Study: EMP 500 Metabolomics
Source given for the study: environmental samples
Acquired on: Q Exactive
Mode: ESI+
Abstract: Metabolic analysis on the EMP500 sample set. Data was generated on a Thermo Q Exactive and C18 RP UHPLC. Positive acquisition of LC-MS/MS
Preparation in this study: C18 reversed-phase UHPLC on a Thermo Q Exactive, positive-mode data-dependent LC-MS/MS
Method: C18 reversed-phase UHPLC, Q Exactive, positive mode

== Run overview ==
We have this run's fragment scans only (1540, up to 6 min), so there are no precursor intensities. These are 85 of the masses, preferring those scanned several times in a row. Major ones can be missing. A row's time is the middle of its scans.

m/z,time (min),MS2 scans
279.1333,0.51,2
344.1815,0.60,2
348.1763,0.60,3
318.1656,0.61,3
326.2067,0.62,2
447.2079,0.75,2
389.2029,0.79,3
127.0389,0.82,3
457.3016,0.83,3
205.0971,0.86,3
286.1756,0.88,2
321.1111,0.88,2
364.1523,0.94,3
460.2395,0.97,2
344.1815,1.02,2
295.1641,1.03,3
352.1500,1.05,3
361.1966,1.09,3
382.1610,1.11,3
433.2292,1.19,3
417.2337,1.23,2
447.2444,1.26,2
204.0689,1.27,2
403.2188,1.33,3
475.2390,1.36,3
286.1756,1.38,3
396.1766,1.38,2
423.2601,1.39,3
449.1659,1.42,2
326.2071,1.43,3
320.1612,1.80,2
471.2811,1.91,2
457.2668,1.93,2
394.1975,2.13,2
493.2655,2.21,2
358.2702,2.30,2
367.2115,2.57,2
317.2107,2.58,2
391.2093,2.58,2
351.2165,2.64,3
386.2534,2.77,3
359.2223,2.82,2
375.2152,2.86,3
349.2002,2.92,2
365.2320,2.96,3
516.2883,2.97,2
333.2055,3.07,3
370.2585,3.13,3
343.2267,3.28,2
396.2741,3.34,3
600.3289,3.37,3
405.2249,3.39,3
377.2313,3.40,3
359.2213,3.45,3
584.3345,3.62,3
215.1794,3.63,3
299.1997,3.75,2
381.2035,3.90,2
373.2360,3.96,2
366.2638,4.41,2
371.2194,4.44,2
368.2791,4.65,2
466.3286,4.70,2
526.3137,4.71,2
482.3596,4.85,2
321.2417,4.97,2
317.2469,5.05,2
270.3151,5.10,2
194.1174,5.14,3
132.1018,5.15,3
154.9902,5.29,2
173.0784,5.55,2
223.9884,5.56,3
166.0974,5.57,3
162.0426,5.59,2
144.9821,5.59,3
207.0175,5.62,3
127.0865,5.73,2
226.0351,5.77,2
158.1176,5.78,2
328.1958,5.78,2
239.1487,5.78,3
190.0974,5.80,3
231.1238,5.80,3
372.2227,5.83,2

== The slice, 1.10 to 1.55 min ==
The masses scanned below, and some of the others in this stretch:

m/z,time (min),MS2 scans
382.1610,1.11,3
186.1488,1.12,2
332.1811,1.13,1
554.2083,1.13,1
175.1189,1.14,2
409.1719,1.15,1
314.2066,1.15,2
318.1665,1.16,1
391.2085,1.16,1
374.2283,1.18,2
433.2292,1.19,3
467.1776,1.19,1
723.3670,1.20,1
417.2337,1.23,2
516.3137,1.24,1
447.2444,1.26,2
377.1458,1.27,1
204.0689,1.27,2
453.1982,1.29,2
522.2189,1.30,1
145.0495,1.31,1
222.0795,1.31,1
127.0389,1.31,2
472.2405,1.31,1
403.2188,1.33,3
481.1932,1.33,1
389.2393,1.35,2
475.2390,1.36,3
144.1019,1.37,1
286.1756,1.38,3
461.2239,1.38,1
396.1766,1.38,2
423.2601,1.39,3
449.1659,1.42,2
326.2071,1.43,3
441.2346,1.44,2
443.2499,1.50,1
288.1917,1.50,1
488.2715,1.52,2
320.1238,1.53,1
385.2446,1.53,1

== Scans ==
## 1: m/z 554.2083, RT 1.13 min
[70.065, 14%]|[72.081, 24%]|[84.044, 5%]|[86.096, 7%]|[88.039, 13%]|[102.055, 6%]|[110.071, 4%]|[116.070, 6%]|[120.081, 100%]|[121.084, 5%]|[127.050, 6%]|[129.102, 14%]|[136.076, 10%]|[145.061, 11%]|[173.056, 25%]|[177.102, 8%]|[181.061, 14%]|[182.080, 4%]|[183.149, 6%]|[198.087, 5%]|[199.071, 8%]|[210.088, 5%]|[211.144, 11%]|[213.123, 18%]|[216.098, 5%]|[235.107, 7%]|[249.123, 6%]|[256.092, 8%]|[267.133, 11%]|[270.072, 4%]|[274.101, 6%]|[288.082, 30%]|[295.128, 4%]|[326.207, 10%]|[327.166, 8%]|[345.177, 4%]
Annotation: Ion formula probably C23H32N5O11+.
Peaks:
326.207 C16H28N3O4+
270.072 C10H12N3O6+
267.133 C13H19N2O4+
256.092 C10H14N3O5+
249.123 C13H17N2O3+
235.107 C12H15N2O3+
216.098 C8H14N3O4+
213.123 C10H17N2O3+
211.144 C11H19N2O2+
210.088 C9H12N3O3+
199.071 C8H11N2O4+
198.087 C8H12N3O3+
183.149 C10H19N2O+
182.080 C9H12NO3+
181.061 C8H9N2O3+
177.102 C10H13N2O+
173.056 C6H9N2O4+
145.061 C5H9N2O3+
136.076 C8H10NO+
129.102 C6H13N2O+
127.050 C5H7N2O2+
120.081 C8H10N+
116.070 C5H10NO2+
102.055 C4H8NO2+
88.039 C3H6NO2+
86.096 C5H12N+
84.044 C4H6NO+
72.081 C4H10N+
70.065 C4H8N+

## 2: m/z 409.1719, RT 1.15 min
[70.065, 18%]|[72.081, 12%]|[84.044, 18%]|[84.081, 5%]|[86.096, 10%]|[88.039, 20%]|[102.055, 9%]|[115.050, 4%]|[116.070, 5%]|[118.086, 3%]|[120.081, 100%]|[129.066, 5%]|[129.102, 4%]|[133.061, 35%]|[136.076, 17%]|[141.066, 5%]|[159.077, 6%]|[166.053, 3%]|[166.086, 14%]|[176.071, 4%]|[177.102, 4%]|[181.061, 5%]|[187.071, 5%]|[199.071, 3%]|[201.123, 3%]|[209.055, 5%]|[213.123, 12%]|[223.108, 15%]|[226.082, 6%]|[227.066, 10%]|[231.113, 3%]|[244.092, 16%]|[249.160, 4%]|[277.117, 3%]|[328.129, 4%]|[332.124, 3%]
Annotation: [M+H]+ of C18H24N4O7; a weak lead is Gln-Asp-Phe, NC(=O)CCC(N)C(=O)NC(CC(=O)O)C(=O)NC(Cc1ccccc1)C(=O)O or something close to it. Likely class: Polypeptides.
Peaks:
328.129 C17H18N3O4+
244.092 C9H14N3O5+
227.066 C9H11N2O5+
226.082 C9H12N3O4+
223.108 C11H15N2O3+
213.123 C10H17N2O3+
209.055 C9H9N2O4+
187.071 C7H11N2O4+
181.061 C8H9N2O3+
166.086 C9H12NO2+
159.077 C6H11N2O3+
141.066 C6H9N2O2+
136.076 C8H10NO+
133.061 C4H9N2O3+
129.102 C6H13N2O+
129.066 C5H9N2O2+
120.081 C8H10N+
116.070 C5H10NO2+
115.050 C4H7N2O2+
102.055 C4H8NO2+
88.039 C3H6NO2+
86.096 C5H12N+
84.081 C5H10N+
84.044 C4H6NO+
72.081 C4H10N+
70.065 C4H8N+

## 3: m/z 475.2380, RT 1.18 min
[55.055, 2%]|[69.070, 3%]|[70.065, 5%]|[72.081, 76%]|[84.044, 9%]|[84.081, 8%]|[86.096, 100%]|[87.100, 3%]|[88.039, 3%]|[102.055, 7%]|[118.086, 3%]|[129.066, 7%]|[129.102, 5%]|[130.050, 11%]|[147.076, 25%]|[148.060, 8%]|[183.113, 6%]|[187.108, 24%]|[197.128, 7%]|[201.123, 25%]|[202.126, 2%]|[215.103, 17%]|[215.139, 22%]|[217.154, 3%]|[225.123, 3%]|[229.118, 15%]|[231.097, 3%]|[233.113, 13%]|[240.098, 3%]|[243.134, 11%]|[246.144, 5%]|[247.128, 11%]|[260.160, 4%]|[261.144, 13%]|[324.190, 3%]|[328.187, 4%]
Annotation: Ion C20H35N4O9+, likely [M+H]+ of C20H34N4O9; structure open. Likely class: Polypeptides.
Peaks:
261.144 C11H21N2O5+
247.128 C10H19N2O5+
246.144 C10H20N3O4+
243.134 C11H19N2O4+
233.113 C9H17N2O5+
229.118 C10H17N2O4+
215.139 C10H19N2O3+
215.103 C9H15N2O4+
201.123 C9H17N2O3+
197.128 C10H17N2O2+
187.108 C8H15N2O3+
183.113 C9H15N2O2+
148.060 C5H10NO4+
147.076 C5H11N2O3+
130.050 C5H8NO3+
129.102 C6H13N2O+
129.066 C5H9N2O2+
102.055 C4H8NO2+
86.096 C5H12N+
84.081 C5H10N+
84.044 C4H6NO+
72.081 C4H10N+
70.065 C4H8N+

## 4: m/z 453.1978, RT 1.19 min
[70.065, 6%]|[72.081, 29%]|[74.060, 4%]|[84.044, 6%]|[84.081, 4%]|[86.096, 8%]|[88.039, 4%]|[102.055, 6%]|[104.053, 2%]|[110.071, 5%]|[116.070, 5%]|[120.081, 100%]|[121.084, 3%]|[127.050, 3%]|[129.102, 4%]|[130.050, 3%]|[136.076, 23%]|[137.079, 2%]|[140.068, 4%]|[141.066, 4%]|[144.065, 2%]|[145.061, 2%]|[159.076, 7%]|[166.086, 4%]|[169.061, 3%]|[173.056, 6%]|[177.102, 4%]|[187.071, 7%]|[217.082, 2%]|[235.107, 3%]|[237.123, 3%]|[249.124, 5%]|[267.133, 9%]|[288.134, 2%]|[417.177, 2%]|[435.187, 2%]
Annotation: Ion formula probably C20H29N4O8+.
Peaks:
267.133 C13H19N2O4+
249.124 C13H17N2O3+
187.071 C7H11N2O4+
177.102 C10H13N2O+
173.056 C6H9N2O4+
166.086 C9H12NO2+
159.076 C6H11N2O3+
141.066 C6H9N2O2+
136.076 C8H10NO+
129.102 C6H13N2O+
120.081 C8H10N+
116.070 C5H10NO2+
110.071 C5H8N3+
102.055 C4H8NO2+
86.096 C5H12N+
84.044 C4H6NO+
72.081 C4H10N+
70.065 C4H8N+

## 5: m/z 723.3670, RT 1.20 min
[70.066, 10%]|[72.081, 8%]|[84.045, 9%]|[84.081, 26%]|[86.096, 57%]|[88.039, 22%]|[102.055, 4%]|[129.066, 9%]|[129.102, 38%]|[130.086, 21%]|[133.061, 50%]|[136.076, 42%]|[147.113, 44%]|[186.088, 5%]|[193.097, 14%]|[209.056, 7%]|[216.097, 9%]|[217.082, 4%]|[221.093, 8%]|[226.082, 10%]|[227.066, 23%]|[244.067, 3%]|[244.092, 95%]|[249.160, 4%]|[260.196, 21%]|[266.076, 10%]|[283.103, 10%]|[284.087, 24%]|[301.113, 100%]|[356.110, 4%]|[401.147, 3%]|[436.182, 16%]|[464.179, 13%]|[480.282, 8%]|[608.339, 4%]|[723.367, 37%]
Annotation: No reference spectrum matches. No confident formula. Small ions: 147.113 C6H15N2O2+, 136.076 C8H10NO+, 130.086 C6H12NO2+, 129.102 C6H13N2O+, 129.066 C5H9N2O2+, 88.039 C3H6NO2+, 86.096 C5H12N+, 84.081 C5H10N+, 84.045 C4H6NO+, 72.081 C4H10N+, 70.066 C4H8N+. Commonly read as 136.076 (tyrosine immonium), 86.096 (leucine or isoleucine immonium), 84.081 (lysine or pipecolate immonium), though other structures fit.

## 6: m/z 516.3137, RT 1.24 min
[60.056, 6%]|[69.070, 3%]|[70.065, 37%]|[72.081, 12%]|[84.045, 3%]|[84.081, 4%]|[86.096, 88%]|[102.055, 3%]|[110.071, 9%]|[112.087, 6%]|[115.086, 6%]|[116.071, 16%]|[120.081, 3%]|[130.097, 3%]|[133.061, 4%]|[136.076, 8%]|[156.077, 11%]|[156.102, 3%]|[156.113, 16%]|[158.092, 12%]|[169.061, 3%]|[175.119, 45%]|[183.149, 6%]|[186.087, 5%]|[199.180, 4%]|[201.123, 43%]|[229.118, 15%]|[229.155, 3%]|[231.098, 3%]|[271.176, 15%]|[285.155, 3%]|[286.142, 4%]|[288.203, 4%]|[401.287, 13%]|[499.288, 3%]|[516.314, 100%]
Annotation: Ion C22H42N7O7+, likely [M+H]+ of C22H41N7O7; structure open. Likely class: Polypeptides.
Ranked candidates for C22H41N7O7 [M+H]+:
CCC(C)C(NC(=O)C(NC(=O)C(N)CCC(=O)O)C(C)C)C(=O)NC(CCCNC(=N)N)C(=O)O (in silico), p=0.13
not listed, p=0.87
Peaks:
516.314 precursor
401.287 C18H37N6O4+
288.203 C12H26N5O3+
271.176 C12H23N4O3+
229.118 C10H17N2O4+
201.123 C9H17N2O3+
199.180 C11H23N2O+
186.087 C7H12N3O3+
183.149 C10H19N2O+
175.119 C6H15N4O2+
158.092 C6H12N3O2+
156.113 C7H14N3O+
156.077 C6H10N3O2+
136.076 C8H10NO+
133.061 C4H9N2O3+
116.071 C5H10NO2+
115.086 C5H11N2O+
112.087 C5H10N3+
110.071 C5H8N3+
86.096 C5H12N+
84.081 C5H10N+
72.081 C4H10N+
70.065 C4H8N+

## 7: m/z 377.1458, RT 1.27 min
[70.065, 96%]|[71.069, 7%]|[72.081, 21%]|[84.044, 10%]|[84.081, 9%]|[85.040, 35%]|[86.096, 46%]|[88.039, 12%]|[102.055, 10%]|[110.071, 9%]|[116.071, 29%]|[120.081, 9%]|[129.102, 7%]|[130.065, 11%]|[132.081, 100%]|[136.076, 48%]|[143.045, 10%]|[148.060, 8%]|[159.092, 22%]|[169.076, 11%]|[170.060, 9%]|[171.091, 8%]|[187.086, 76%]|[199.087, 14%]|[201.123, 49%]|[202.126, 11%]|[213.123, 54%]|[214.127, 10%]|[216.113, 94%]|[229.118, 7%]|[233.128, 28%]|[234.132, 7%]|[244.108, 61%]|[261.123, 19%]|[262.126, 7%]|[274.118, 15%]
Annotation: Ion formula probably C17H21N4O6+.
Ranked candidates for C17H20N4O6 [M+H]+:
NCC(=O)NC(Cc1c[nH]c2ccccc12)C(=O)NC(CC(=O)O)C(=O)O, p=0.32
NC(Cc1c[nH]c2ccccc12)C(=O)NCC(=O)NC(CC(=O)O)C(=O)O, p=0.12
NC(CC(=O)O)C(=O)NC(Cc1c[nH]c2ccccc12)C(=O)NCC(=O)O, p=0.03
not listed, p=0.53
Peaks:
274.118 C14H16N3O3+
261.123 C14H17N2O3+
244.108 C13H14N3O2+
233.128 C13H17N2O2+
229.118 C10H17N2O4+
216.113 C12H14N3O+
213.123 C10H17N2O3+
201.123 C9H17N2O3+
199.087 C12H11N2O+
187.086 C11H11N2O+
171.091 C11H11N2+
170.060 C11H8NO+
169.076 C11H9N2+
159.092 C10H11N2+
148.060 C5H10NO4+
143.045 C5H7N2O3+
136.076 C8H10NO+
132.081 C9H10N+
130.065 C9H8N+
129.102 C6H13N2O+
120.081 C8H10N+
116.071 C5H10NO2+
110.071 C5H8N3+
102.055 C4H8NO2+
88.039 C3H6NO2+
86.096 C5H12N+
85.040 C3H5N2O+
84.081 C5H10N+
84.044 C4H6NO+
72.081 C4H10N+
70.065 C4H8N+

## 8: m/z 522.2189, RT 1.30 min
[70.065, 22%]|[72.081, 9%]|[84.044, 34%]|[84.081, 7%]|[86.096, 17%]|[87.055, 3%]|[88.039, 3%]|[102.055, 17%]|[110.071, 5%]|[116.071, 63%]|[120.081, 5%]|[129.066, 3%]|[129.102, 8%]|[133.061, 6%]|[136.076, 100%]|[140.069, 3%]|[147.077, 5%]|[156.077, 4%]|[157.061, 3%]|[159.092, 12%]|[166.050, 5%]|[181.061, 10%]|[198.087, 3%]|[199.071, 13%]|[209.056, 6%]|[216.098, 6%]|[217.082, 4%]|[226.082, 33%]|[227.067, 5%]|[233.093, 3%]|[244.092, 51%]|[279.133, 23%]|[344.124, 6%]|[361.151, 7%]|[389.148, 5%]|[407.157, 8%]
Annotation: Ion C23H32N5O9+, likely [M+H]+ of C23H31N5O9; structure open.
Ranked candidates for C23H31N5O9 [M+H]+:
NC(=O)CC(NC(=O)C(N)CCC(=O)O)C(=O)NC(Cc1ccc(O)cc1)C(=O)N1CCCC1C(=O)O (in silico), p=0.22
not listed, p=0.78
Peaks:
407.157 C18H23N4O7+
344.124 C17H18N3O5+
279.133 C14H19N2O4+
244.092 C9H14N3O5+
227.067 C9H11N2O5+
226.082 C9H12N3O4+
217.082 C8H13N2O5+
216.098 C8H14N3O4+
209.056 C9H9N2O4+
199.071 C8H11N2O4+
181.061 C8H9N2O3+
166.050 C8H8NO3+
159.092 C10H11N2+
147.077 C5H11N2O3+
136.076 C8H10NO+
133.061 C4H9N2O3+
129.102 C6H13N2O+
120.081 C8H10N+
116.071 C5H10NO2+
110.071 C5H8N3+
102.055 C4H8NO2+
86.096 C5H12N+
84.081 C5H10N+
84.044 C4H6NO+
72.081 C4H10N+
70.065 C4H8N+

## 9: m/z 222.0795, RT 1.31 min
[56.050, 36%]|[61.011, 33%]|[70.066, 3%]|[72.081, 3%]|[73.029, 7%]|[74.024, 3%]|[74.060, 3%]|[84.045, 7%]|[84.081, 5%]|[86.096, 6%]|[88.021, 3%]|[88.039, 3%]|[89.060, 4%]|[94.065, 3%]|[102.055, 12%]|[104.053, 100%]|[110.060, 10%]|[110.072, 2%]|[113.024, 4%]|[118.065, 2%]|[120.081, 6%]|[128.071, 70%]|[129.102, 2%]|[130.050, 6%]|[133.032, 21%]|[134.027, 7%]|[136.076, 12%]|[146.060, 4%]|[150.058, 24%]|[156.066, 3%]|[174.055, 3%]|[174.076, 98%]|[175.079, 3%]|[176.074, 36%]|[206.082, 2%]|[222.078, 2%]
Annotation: [M+H]+ of C8H15NO4S, probably N-lactoyl-Methionine, CSCCC(NC(=O)C(C)O)C(=O)O. Likely class: Carboxylic acids and derivatives.
Ranked candidates for C8H15NO4S [M+H]+:
N-lactoyl-Methionine, CSCCC(NC(=O)C(C)O)C(=O)O, p=0.75
not listed, p=0.25
Peaks:
222.078 precursor
176.074 C7H14NO2S+ (CH2O2 lost)
174.076 C7H12NO4+ (CH4S lost)
150.058 C5H12NO2S+ from *NC(CCSC)C(=O)O
136.076 C8H10NO+
134.027 C4H8NO2S+ (C4H8O2 lost)
133.032 C5H9O2S+ from *C(CCSC)C(=O)O
130.050 C5H8NO3+ (C3H8OS lost)
128.071 C6H10NO2+ (C2H6O2S lost)
120.081 C8H10N+
113.024 C5H5O3+
110.060 C6H8NO+
104.053 C4H10NS+
102.055 C4H8NO2+
89.060 C4H9O2+
86.096 C5H12N+
84.081 C5H10N+
84.045 C4H6NO+
73.029 C3H5O2+
61.011 C2H5S+
56.050 C3H6N+

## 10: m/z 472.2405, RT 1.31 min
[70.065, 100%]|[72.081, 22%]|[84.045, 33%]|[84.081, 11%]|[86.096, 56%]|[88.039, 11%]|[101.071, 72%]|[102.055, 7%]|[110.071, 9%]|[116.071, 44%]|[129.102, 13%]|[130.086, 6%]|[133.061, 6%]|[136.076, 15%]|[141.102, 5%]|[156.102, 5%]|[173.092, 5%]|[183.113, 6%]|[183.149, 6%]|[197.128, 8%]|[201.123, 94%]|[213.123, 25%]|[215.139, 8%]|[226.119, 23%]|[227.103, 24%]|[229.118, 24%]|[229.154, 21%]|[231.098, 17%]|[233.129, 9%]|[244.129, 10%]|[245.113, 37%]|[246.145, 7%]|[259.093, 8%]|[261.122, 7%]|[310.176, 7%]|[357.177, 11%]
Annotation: Ion C20H34N5O8+, likely [M+H]+ of C20H33N5O8; structure open.
Peaks:
357.177 C15H25N4O6+
310.176 C15H24N3O4+
261.122 C14H17N2O3+
259.093 C10H15N2O6+
246.145 C10H20N3O4+
245.113 C10H17N2O5+
244.129 C10H18N3O4+
233.129 C13H17N2O2+
231.098 C9H15N2O5+
229.154 C11H21N2O3+
229.118 C10H17N2O4+
227.103 C10H15N2O4+
226.119 C10H16N3O3+
215.139 C10H19N2O3+
213.123 C10H17N2O3+
201.123 C9H17N2O3+
197.128 C10H17N2O2+
183.149 C10H19N2O+
183.113 C9H15N2O2+
173.092 C7H13N2O3+
156.102 C8H14NO2+
141.102 C7H13N2O+
136.076 C8H10NO+
133.061 C4H9N2O3+
130.086 C6H12NO2+
129.102 C6H13N2O+
116.071 C5H10NO2+
110.071 C5H8N3+
102.055 C4H8NO2+
101.071 C4H9N2O+
88.039 C3H6NO2+
86.096 C5H12N+
84.081 C5H10N+
84.045 C4H6NO+
72.081 C4H10N+
70.065 C4H8N+

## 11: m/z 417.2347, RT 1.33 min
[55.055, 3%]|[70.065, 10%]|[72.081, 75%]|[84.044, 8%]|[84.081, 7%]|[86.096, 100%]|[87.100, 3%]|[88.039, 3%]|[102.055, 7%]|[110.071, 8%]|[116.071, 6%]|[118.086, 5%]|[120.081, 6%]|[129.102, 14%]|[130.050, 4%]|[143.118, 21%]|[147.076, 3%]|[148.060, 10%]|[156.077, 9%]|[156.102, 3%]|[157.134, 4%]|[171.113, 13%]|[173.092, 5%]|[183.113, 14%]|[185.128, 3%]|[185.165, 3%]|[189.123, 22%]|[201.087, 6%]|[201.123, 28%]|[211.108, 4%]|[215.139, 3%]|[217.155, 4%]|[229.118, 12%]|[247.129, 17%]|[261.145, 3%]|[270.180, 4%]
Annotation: Ion C18H33N4O7+, likely [M+H]+ of C18H32N4O7; structure open. Likely class: Polypeptides.
Peaks:
247.129 C10H19N2O5+
229.118 C10H17N2O4+
211.108 C10H15N2O3+
201.123 C9H17N2O3+
201.087 C8H13N2O4+
189.123 C8H17N2O3+
183.113 C9H15N2O2+
173.092 C7H13N2O3+
171.113 C8H15N2O2+
156.077 C6H10N3O2+
148.060 C5H10NO4+
143.118 C7H15N2O+
130.050 C5H8NO3+
129.102 C6H13N2O+
120.081 C8H10N+
118.086 C5H12NO2+
116.071 C5H10NO2+
110.071 C5H8N3+
102.055 C4H8NO2+
86.096 C5H12N+
84.081 C5H10N+
84.044 C4H6NO+
72.081 C4H10N+
70.065 C4H8N+

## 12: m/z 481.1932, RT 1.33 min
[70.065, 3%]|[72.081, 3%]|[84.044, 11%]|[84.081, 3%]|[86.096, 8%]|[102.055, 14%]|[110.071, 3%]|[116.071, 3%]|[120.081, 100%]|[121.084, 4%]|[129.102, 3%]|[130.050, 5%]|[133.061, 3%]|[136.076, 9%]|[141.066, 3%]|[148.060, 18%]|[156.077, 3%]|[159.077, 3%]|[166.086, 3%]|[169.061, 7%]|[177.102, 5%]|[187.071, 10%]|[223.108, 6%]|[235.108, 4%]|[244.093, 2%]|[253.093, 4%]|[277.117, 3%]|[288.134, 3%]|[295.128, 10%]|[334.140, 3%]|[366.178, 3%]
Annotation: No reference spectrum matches. No confident formula. Small ions: 169.061 C7H9N2O3+, 136.076 C8H10NO+, 130.050 C5H8NO3+, 120.081 C8H10N+, 102.055 C4H8NO2+, 86.096 C5H12N+, 84.044 C4H6NO+. Commonly read as 120.081 (phenylalanine immonium), though other structures fit.

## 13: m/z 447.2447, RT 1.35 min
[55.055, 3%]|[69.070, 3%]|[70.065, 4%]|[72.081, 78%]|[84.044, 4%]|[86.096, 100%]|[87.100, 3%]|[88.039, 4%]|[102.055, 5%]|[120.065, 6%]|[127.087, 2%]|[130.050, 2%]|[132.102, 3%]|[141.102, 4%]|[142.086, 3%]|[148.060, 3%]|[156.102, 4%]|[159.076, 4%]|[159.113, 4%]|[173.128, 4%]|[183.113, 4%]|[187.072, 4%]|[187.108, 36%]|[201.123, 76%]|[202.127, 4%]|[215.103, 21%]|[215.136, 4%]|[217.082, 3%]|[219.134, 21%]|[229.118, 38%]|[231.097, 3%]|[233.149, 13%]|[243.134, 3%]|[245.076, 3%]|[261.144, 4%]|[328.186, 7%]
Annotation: Ion C19H35N4O8+, likely [M+H]+ of C19H34N4O8; structure open. Likely class: Polypeptides.
Ranked candidates for C19H34N4O8 [M+H]+:
CCC(C)C(NC(=O)C(CCC(=O)O)NC(=O)C(N)C(C)C)C(=O)NC(CO)C(=O)O (in silico), p=0.16
not listed, p=0.84
Peaks:
328.186 C15H26N3O5+
233.149 C10H21N2O4+
229.118 C10H17N2O4+
219.134 C9H19N2O4+
215.103 C9H15N2O4+
201.123 C9H17N2O3+
187.108 C8H15N2O3+
156.102 C8H14NO2+
141.102 C7H13N2O+
120.065 C4H10NO3+
102.055 C4H8NO2+
86.096 C5H12N+
72.081 C4H10N+

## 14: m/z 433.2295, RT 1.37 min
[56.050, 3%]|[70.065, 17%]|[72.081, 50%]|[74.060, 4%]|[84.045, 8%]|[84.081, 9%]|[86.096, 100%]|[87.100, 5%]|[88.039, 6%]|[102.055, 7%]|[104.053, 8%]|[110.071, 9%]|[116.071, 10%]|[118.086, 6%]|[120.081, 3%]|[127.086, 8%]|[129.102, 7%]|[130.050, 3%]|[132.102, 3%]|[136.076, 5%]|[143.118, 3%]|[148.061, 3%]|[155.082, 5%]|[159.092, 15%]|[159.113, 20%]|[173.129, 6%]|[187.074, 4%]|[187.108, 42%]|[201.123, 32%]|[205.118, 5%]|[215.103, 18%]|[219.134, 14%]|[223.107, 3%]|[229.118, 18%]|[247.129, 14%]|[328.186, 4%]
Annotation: Ion C18H33N4O8+, likely [M+H]+ of C18H32N4O8; structure open. Likely class: Polypeptides.
Ranked candidates for C18H32N4O8 [M+H]+:
Asp-Leu-Val-Ser, CC(C)CC(NC(=O)C(N)CC(=O)O)C(=O)NC(C(=O)NC(CO)C(=O)O)C(C)C, p=0.08
CC(C)CC(NC(=O)C(CC(=O)O)NC(=O)C(N)C(C)C)C(=O)NC(CO)C(=O)O (in silico), p=0.03
not listed, p=0.89
Peaks:
247.129 C10H19N2O5+
229.118 C10H17N2O4+
219.134 C9H19N2O4+
215.103 C9H15N2O4+
205.118 C8H17N2O4+
201.123 C9H17N2O3+
187.108 C8H15N2O3+
173.129 C8H17N2O2+
159.113 C7H15N2O2+
159.092 C10H11N2+
155.082 C7H11N2O2+
136.076 C8H10NO+
129.102 C6H13N2O+
127.086 C6H11N2O+
118.086 C5H12NO2+
116.071 C5H10NO2+
110.071 C5H8N3+
102.055 C4H8NO2+
88.039 C3H6NO2+
86.096 C5H12N+
84.081 C5H10N+
84.045 C4H6NO+
74.060 C3H8NO+
72.081 C4H10N+
70.065 C4H8N+

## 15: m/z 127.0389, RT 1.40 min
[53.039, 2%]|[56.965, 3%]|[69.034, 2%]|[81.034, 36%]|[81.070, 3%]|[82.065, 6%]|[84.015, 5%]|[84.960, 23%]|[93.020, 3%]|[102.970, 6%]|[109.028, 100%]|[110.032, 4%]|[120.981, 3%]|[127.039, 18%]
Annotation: Ion formula C6H7O3+; adduct and structure open. May be an in-source fragment.
Peaks:
127.039 precursor
109.028 C6H5O2+ (H2O lost)
81.034 C5H5O+ (CH2O2 lost)

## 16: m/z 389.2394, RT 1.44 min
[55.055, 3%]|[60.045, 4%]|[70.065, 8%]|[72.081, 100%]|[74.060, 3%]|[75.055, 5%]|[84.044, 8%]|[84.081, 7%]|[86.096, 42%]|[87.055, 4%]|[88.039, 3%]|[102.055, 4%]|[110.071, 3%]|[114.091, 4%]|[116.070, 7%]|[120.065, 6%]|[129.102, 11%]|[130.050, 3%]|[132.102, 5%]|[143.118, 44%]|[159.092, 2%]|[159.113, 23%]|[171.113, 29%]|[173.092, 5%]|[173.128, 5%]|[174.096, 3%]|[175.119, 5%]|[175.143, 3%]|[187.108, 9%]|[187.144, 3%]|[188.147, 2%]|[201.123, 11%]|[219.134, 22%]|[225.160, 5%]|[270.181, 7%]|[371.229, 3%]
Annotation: Ion C17H33N4O6+, likely [M+H]+ of C17H32N4O6; structure open. Likely class: Polypeptides.
Ranked candidates for C17H32N4O6 [M+H]+:
CCC(C)C(NC(=O)CN)C(=O)NC(C(=O)NC(C(=O)O)C(C)O)C(C)C (in silico), p=0.13
not listed, p=0.87
Peaks:
270.181 C13H24N3O3+
225.160 C12H21N2O2+
219.134 C9H19N2O4+
201.123 C9H17N2O3+
187.108 C8H15N2O3+
175.119 C6H15N4O2+
173.128 C8H17N2O2+
173.092 C7H13N2O3+
171.113 C8H15N2O2+
159.113 C7H15N2O2+
143.118 C7H15N2O+
132.102 C6H14NO2+
129.102 C6H13N2O+
120.065 C4H10NO3+
116.070 C5H10NO2+
86.096 C5H12N+
84.081 C5H10N+
84.044 C4H6NO+
75.055 C2H7N2O+
72.081 C4H10N+
70.065 C4H8N+
60.045 C2H6NO+

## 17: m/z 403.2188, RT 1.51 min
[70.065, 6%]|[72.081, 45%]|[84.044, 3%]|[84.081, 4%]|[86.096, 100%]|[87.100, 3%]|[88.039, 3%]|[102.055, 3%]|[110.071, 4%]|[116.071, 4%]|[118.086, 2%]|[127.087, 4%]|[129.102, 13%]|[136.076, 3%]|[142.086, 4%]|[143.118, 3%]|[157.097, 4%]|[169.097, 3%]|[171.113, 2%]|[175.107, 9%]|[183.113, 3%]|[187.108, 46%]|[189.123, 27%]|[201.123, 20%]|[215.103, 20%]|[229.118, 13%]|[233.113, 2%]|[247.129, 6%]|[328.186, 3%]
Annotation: Ion C17H31N4O7+, likely [M+H]+ of C17H30N4O7; structure open. Likely class: Polypeptides.
Peaks:
247.129 C10H19N2O5+
229.118 C10H17N2O4+
215.103 C9H15N2O4+
201.123 C9H17N2O3+
189.123 C8H17N2O3+
187.108 C8H15N2O3+
175.107 C7H15N2O3+
157.097 C7H13N2O2+
129.102 C6H13N2O+
86.096 C5H12N+
72.081 C4H10N+
70.065 C4H8N+

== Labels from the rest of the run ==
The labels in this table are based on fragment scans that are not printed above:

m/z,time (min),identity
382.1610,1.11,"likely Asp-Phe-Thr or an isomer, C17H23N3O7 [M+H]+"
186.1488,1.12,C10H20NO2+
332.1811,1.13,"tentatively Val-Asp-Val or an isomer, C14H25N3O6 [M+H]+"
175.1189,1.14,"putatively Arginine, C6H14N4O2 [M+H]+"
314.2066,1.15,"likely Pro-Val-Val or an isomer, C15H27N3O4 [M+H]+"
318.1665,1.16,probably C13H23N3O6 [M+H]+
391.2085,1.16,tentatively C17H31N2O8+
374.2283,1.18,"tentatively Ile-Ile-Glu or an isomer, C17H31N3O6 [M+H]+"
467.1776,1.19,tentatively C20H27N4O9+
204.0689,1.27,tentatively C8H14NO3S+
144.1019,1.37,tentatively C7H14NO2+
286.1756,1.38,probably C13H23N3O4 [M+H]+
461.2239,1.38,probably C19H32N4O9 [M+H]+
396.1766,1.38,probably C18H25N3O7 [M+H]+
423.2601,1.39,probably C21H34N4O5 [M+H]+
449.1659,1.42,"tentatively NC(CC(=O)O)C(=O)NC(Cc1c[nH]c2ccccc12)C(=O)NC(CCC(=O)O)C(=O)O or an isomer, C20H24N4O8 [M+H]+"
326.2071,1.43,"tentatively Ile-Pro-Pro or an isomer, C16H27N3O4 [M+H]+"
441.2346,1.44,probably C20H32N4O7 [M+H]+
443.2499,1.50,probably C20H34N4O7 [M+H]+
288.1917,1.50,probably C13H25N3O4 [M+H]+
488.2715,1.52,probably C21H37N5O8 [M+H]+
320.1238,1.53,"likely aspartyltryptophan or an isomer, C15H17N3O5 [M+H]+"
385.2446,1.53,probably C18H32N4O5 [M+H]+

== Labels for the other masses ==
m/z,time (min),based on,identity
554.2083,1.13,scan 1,tentatively C23H32N5O11+
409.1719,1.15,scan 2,"tentatively Gln-Asp-Phe or an isomer, C18H24N4O7 [M+H]+"
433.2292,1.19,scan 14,probably C18H32N4O8 [M+H]+
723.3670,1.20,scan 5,not assigned
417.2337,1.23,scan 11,probably C18H32N4O7 [M+H]+
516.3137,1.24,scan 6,probably C22H41N7O7 [M+H]+
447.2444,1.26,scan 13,probably C19H34N4O8 [M+H]+
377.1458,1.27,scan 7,tentatively C17H21N4O6+
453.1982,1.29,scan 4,tentatively C20H29N4O8+
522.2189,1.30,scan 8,probably C23H31N5O9 [M+H]+
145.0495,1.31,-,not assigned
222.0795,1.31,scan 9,"likely N-lactoyl-Methionine, C8H15NO4S [M+H]+"
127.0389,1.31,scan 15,C6H7O3+
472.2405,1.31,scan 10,probably C20H33N5O8 [M+H]+
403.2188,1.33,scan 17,probably C17H30N4O7 [M+H]+
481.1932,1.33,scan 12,not assigned
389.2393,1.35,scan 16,probably C17H32N4O6 [M+H]+
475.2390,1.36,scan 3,probably C20H34N4O9 [M+H]+